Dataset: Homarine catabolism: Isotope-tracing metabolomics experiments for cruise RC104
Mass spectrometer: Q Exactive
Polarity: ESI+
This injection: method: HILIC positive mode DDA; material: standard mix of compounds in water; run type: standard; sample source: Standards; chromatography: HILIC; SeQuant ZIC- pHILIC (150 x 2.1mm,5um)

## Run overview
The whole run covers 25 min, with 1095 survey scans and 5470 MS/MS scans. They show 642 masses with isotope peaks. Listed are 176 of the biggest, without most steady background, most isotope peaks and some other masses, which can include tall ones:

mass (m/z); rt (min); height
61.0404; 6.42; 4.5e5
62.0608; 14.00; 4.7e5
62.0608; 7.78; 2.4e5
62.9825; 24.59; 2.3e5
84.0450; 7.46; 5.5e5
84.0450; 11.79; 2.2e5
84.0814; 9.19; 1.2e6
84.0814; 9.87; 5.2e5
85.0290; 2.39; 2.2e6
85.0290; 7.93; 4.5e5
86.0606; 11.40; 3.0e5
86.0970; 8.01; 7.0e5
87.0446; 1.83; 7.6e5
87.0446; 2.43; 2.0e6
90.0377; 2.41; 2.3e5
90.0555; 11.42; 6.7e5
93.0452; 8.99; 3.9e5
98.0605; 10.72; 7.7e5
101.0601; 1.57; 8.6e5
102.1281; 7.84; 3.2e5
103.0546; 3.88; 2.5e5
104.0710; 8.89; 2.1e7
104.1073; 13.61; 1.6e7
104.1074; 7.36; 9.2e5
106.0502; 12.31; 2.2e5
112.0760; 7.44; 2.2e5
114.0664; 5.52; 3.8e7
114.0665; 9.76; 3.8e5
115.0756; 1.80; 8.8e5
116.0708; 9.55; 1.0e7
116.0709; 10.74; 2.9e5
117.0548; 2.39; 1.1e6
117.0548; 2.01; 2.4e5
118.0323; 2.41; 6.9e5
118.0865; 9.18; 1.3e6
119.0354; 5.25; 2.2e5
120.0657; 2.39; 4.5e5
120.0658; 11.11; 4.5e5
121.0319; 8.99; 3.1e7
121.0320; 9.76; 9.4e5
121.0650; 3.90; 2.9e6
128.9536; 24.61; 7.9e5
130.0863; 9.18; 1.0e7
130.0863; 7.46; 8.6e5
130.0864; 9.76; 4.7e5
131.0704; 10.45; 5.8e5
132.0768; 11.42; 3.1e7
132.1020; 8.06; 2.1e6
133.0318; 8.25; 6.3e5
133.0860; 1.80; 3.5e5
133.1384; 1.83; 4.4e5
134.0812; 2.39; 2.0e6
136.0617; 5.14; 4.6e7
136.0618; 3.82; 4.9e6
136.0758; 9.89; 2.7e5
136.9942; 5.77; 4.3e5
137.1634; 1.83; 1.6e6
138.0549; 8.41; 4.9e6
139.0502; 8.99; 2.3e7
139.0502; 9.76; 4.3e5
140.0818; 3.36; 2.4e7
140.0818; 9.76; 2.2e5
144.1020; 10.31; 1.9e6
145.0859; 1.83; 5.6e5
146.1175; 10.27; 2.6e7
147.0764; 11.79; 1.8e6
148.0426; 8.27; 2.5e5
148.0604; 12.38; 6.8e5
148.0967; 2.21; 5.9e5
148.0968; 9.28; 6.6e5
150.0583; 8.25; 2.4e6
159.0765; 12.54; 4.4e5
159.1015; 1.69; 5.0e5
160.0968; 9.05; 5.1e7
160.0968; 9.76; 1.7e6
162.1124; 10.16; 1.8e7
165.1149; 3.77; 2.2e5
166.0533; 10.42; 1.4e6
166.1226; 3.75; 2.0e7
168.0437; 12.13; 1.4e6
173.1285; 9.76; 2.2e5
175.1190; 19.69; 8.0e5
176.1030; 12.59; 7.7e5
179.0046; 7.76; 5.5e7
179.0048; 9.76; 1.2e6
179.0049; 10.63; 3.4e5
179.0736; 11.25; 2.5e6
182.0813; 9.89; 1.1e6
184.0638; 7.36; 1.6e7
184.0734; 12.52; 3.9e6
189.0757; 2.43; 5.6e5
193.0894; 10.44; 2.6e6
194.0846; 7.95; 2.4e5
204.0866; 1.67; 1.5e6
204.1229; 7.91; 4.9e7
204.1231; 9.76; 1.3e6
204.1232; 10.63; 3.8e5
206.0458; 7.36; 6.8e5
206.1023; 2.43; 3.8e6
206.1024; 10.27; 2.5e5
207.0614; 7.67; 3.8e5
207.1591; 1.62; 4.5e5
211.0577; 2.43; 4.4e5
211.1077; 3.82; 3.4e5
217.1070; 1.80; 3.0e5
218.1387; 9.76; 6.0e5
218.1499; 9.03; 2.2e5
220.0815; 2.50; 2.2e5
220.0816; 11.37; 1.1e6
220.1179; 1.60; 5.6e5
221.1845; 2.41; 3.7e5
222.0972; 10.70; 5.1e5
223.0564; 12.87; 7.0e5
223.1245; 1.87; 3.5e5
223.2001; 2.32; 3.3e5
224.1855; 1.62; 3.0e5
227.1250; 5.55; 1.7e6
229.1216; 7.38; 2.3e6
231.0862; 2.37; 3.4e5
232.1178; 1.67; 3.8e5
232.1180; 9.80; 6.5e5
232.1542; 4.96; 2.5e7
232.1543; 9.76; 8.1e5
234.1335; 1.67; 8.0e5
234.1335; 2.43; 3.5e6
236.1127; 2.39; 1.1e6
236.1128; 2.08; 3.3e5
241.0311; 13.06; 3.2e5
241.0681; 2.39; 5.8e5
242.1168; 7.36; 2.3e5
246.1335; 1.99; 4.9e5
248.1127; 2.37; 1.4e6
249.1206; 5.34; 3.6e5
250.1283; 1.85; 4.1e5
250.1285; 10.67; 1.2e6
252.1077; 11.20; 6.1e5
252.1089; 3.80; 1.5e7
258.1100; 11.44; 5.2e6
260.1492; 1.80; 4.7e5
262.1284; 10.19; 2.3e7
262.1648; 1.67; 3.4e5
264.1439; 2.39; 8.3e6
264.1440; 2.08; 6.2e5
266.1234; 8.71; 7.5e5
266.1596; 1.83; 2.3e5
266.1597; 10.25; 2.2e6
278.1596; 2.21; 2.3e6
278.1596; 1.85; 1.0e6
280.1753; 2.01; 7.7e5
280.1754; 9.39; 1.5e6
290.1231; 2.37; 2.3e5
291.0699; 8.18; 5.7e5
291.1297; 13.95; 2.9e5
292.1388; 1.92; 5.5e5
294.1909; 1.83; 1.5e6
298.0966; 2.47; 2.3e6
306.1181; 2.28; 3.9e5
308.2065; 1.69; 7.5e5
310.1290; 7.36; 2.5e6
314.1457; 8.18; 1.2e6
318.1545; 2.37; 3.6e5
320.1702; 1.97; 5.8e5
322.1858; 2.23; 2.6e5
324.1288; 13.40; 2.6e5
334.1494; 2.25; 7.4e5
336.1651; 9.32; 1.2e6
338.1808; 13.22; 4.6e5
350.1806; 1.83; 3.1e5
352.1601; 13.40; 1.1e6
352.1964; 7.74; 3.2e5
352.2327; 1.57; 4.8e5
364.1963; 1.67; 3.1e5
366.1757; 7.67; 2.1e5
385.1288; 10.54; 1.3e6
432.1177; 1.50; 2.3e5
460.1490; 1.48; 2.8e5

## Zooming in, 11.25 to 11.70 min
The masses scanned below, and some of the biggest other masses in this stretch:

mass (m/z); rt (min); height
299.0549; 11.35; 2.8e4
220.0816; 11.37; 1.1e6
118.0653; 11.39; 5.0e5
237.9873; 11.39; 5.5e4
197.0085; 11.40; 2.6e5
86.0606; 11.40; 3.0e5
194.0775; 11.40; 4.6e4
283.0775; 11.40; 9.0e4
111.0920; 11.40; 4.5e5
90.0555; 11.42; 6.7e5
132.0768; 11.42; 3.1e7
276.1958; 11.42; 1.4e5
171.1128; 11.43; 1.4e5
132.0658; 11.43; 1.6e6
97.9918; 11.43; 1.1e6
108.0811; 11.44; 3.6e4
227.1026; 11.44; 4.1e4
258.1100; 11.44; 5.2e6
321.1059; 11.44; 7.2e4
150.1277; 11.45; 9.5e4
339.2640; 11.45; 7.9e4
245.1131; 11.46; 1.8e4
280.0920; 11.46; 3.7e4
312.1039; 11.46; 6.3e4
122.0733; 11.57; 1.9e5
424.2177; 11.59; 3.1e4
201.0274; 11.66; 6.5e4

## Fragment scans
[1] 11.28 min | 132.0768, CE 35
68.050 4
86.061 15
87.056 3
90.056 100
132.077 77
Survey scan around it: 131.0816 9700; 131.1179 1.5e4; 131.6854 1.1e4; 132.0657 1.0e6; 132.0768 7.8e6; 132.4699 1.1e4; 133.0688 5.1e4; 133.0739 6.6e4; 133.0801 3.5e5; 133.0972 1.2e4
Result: [M+H]+ of C4H9N3O2, probably Creatine, CN(CC(=O)O)C(=N)N. Estimated probability 0.86.
Annotated peaks: 132.077 C4H10N3O2+ precursor | 90.056 C3H8NO2+ loss of CH2N2
Candidates for C4H9N3O2 [M+H]+, with the chance of each: Creatine, CN(CC(=O)O)C(=N)N: 86% | something else: 14%

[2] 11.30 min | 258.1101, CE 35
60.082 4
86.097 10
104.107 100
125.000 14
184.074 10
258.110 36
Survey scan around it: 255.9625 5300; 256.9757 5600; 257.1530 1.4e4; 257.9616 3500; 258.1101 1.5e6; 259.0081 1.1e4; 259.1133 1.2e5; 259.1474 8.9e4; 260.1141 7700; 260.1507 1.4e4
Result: [M]+ of Glycero-3-phosphocholine (C8H21NO6P); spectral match. C[N+](C)(C)CCOP(=O)(O)OCC(O)CO.
Annotated peaks: 258.110 C8H21NO6P+ precursor | 184.074 C5H15NO4P+ loss of C3H6O2 | 125.000 C2H6O4P+ | 104.107 C5H14NO+ | 86.097 C5H12N+ | 60.082 C3H10N+

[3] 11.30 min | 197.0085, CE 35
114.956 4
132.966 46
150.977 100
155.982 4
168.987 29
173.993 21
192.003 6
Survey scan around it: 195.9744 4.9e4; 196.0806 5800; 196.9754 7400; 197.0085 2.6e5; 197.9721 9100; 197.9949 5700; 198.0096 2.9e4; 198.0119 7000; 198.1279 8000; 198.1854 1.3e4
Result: Likely inorganic or metal-containing ion. Estimated probability 0.80.

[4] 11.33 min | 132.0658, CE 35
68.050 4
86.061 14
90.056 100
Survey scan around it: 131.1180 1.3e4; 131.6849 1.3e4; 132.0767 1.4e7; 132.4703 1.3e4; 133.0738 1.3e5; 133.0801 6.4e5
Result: C5H10NO3+; most likely C5H9NO3 as [M+H]+. No structure assigned. Estimated probability 0.99.
Annotated peaks: 90.056 C3H8NO2+ loss of C2H2O | 86.061 C4H8NO+ loss of CH2O2
Candidates for C5H9NO3 [M+H]+, with the chance of each: N-acetylalanine, CC(=O)NC(C)C(=O)O: 28% | something else: 72%

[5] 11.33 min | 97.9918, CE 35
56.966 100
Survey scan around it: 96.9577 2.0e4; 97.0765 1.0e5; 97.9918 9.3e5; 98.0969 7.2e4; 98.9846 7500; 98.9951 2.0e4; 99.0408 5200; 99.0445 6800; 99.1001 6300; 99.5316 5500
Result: Likely inorganic or metal-containing ion. A better scan would help confirm this. Estimated probability 0.78.

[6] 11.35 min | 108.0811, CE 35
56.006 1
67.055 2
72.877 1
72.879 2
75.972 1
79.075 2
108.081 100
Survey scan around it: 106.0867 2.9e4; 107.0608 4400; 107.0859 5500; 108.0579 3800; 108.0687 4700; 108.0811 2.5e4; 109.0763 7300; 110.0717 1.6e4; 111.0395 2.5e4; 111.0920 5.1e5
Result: Tentative composition C7H10N+. A better scan would help confirm this.

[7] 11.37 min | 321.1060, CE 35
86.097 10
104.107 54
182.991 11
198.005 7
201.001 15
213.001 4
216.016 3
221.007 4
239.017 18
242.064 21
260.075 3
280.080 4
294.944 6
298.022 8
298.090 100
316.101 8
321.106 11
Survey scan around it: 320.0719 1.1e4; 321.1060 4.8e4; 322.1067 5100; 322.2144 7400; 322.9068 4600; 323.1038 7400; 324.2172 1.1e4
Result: Low-mass fragments fit 104.107 C5H14NO+, 86.097 C5H12N+. Often a marker: 104.107 (choline); isomers are possible.

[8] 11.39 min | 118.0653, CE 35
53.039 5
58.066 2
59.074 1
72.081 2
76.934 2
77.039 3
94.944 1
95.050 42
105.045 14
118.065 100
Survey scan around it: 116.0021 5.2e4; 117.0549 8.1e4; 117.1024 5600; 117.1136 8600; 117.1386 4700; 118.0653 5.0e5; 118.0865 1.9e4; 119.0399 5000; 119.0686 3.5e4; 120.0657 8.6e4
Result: Tentative composition C8H8N+.

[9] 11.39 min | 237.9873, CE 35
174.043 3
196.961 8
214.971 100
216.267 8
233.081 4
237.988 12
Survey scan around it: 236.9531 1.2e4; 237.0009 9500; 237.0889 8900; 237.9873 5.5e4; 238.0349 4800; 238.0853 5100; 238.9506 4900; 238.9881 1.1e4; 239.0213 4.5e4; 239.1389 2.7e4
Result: Likely inorganic or metal-containing ion. Estimated probability 0.80.

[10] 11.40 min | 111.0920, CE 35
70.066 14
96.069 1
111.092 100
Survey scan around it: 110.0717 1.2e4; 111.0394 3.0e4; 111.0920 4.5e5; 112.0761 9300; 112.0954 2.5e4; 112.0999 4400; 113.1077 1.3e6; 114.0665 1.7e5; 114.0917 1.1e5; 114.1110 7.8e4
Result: Ion formula C6H11N2+; adduct and structure open. Estimated probability 0.99.
Annotated peaks: 111.092 C6H11N2+ precursor | 70.066 C4H8N+ loss of C2H3N

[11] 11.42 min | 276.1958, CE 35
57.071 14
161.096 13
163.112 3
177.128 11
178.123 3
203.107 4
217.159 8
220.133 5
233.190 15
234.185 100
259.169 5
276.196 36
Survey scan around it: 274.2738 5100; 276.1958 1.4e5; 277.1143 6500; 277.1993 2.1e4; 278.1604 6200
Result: Ion formula C17H26NO2+; adduct and structure open. Estimated probability 0.93.
Annotated peaks: 276.196 C17H26NO2+ precursor | 259.169 C17H23O2+ loss of NH3 | 234.185 C15H24NO+ loss of C2H2O | 233.190 C16H25O+ loss of HNCO | 220.133 C13H18NO2+ loss of C4H8 | 217.159 C15H21O+ loss of C2H5NO | 203.107 C13H15O2+ loss of C4H11N | 177.128 C12H17O+ loss of C5H9NO | 161.096 C11H13O+ | 57.071 C4H9+

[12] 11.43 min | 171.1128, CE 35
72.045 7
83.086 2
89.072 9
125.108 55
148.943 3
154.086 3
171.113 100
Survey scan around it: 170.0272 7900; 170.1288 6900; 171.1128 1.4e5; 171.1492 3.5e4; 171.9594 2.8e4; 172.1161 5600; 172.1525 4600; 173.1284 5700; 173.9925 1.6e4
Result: C8H15N2O2+; most likely C8H14N2O2 as [M+H]+. No structure assigned. Estimated probability 0.85. Likely class: Carboxylic acids and derivatives.
Annotated peaks: 171.113 C8H15N2O2+ precursor | 154.086 C8H12NO2+ loss of NH3 | 125.108 C7H13N2+ loss of CH2O2 | 89.072 C3H9N2O+ loss of C5H6O | 83.086 C6H11+ loss of C2H4N2O2 | 72.045 C3H6NO+ loss of C5H9NO

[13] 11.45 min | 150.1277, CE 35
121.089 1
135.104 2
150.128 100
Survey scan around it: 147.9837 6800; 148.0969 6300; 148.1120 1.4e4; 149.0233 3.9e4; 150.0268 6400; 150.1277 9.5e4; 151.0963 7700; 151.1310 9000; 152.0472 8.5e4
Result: Ion formula C10H16N+; adduct and structure open. Estimated probability 1.00.
Annotated peaks: 150.128 C10H16N+ precursor | 135.104 C9H13N+• | 121.089 C8H11N+•

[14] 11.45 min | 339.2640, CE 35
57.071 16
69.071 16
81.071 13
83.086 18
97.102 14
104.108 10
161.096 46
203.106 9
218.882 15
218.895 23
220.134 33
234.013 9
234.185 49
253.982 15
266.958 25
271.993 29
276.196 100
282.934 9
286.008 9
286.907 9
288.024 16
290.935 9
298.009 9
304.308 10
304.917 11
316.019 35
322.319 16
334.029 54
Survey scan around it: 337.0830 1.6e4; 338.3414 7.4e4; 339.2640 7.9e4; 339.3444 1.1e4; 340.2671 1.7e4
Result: Low-mass fragments fit 104.108 C5H14NO+, 97.102 C7H13+, 83.086 C6H11+, 81.071 C6H9+.

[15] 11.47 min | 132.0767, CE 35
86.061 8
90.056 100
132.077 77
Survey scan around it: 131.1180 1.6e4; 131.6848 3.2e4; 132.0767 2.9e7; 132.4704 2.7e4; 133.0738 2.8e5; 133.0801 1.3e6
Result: [M+H]+ of C4H9N3O2, probably Creatine, CN(CC(=O)O)C(=N)N. Estimated probability 0.87.
Annotated peaks: 132.077 C4H10N3O2+ precursor | 90.056 C3H8NO2+ loss of CH2N2
Candidates for C4H9N3O2 [M+H]+, with the chance of each: Creatine, CN(CC(=O)O)C(=N)N: 87% | something else: 13%

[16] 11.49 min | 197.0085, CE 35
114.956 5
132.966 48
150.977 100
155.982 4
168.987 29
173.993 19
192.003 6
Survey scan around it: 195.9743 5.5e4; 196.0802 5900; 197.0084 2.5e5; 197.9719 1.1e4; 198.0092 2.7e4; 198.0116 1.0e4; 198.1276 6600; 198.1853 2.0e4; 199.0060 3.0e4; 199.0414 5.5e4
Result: Likely inorganic or metal-containing ion. Estimated probability 0.80.

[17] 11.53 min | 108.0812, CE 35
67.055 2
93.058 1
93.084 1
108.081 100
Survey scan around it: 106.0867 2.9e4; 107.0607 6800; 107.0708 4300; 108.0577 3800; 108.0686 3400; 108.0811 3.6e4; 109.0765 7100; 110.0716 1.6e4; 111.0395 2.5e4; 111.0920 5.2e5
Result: Tentative composition C7H10N+. Estimated probability 0.52.
Annotated peaks: 108.081 C7H10N+ precursor | 93.058 C6H7N+• | 67.055 C5H7+ loss of C2H3N

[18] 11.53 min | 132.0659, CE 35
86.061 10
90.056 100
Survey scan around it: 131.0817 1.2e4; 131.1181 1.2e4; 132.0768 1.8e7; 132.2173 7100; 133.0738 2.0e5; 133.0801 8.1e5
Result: C5H10NO3+; most likely C5H9NO3 as [M+H]+. No structure assigned. Estimated probability 0.99. Likely class: Carboxylic acids and derivatives.
Annotated peaks: 90.056 C3H8NO2+ loss of C2H2O | 86.061 C4H8NO+ loss of CH2O2
Candidates for C5H9NO3 [M+H]+, with the chance of each: N-acetylalanine, CC(=O)NC(C)C(=O)O: 28% | something else: 72%

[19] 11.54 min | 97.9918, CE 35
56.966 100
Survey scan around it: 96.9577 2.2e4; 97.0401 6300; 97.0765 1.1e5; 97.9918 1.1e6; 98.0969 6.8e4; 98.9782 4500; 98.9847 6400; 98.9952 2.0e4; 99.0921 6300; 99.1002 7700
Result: Likely inorganic or metal-containing ion. A better scan would help confirm this. Estimated probability 0.78.

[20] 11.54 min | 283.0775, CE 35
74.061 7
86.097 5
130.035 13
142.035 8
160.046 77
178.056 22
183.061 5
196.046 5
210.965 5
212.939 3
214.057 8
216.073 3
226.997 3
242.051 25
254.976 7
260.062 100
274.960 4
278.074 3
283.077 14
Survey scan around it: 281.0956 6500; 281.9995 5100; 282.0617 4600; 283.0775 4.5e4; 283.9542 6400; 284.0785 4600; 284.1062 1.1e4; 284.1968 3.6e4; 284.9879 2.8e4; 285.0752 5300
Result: Low-mass fragments fit 74.061 C3H8NO+.

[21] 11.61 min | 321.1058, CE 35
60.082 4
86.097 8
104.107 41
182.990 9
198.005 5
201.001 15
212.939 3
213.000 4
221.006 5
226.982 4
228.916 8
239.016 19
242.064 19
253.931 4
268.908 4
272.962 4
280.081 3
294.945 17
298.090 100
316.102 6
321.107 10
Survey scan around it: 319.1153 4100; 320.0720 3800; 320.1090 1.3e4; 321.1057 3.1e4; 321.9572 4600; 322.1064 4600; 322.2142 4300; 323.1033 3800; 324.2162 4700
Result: Low-mass fragments fit 104.107 C5H14NO+, 86.097 C5H12N+. Often a marker: 104.107 (choline); isomers are possible.

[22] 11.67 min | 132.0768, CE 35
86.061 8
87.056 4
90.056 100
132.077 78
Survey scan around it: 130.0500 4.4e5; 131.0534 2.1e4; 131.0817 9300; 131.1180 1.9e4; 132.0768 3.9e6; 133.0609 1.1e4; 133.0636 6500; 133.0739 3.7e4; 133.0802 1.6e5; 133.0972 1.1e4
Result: [M+H]+ of C4H9N3O2, probably Creatine, CN(CC(=O)O)C(=N)N. Estimated probability 0.87. Likely class: Carboxylic acids and derivatives.
Annotated peaks: 132.077 C4H10N3O2+ precursor | 90.056 C3H8NO2+ loss of CH2N2
Candidates for C4H9N3O2 [M+H]+, with the chance of each: Creatine, CN(CC(=O)O)C(=N)N: 87% | something else: 13%

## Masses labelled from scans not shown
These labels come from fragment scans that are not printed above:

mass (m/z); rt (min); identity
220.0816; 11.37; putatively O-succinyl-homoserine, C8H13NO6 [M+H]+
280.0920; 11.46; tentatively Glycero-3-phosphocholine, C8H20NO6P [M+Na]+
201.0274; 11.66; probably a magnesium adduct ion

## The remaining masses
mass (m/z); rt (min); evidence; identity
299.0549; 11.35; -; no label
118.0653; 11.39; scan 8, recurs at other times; tentatively C8H8N+ (perhaps background, or a peak's tail)
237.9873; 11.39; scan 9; probably an inorganic or metal-containing ion
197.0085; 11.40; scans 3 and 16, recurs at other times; probably an inorganic or metal-containing ion (perhaps background, or a peak's tail)
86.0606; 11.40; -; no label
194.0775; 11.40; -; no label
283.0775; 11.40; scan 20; no label
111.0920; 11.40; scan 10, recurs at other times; C6H11N2+ (perhaps background, or a peak's tail)
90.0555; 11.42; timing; probably an in-source fragment of the molecule that gives 132.0768 (likely Creatine)
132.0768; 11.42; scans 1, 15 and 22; likely Creatine, C4H9N3O2 [M+H]+
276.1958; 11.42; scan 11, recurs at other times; C17H26NO2+ (perhaps background, or a peak's tail)
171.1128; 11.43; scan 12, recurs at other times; probably C8H14N2O2 [M+H]+ (perhaps background, or a peak's tail)
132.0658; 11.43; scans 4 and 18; probably C5H9NO3 [M+H]+
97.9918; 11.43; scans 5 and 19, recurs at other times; probably an inorganic or metal-containing ion (perhaps background, or a peak's tail)
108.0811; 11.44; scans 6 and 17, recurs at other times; tentatively C7H10N+ (perhaps background, or a peak's tail)
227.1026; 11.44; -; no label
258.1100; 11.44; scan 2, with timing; putatively Glycero-3-phosphocholine, C8H21NO6P [M]+, though it may just be [M+H]+ of the molecule that gives 280.0920 (tentatively Glycero-3-phosphocholine)
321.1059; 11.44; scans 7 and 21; no label
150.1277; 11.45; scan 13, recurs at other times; C10H16N+ (perhaps background, or a peak's tail)
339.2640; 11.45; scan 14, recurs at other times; no label (perhaps background, or a peak's tail)
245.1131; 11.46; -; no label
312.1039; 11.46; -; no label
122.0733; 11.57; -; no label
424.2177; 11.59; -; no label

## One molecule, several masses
- At 11.42 min, 2 masses probably come from one molecule, likely Creatine (C4H9N3O2): 132.0768 [M+H]+ and 90.0555 fragment.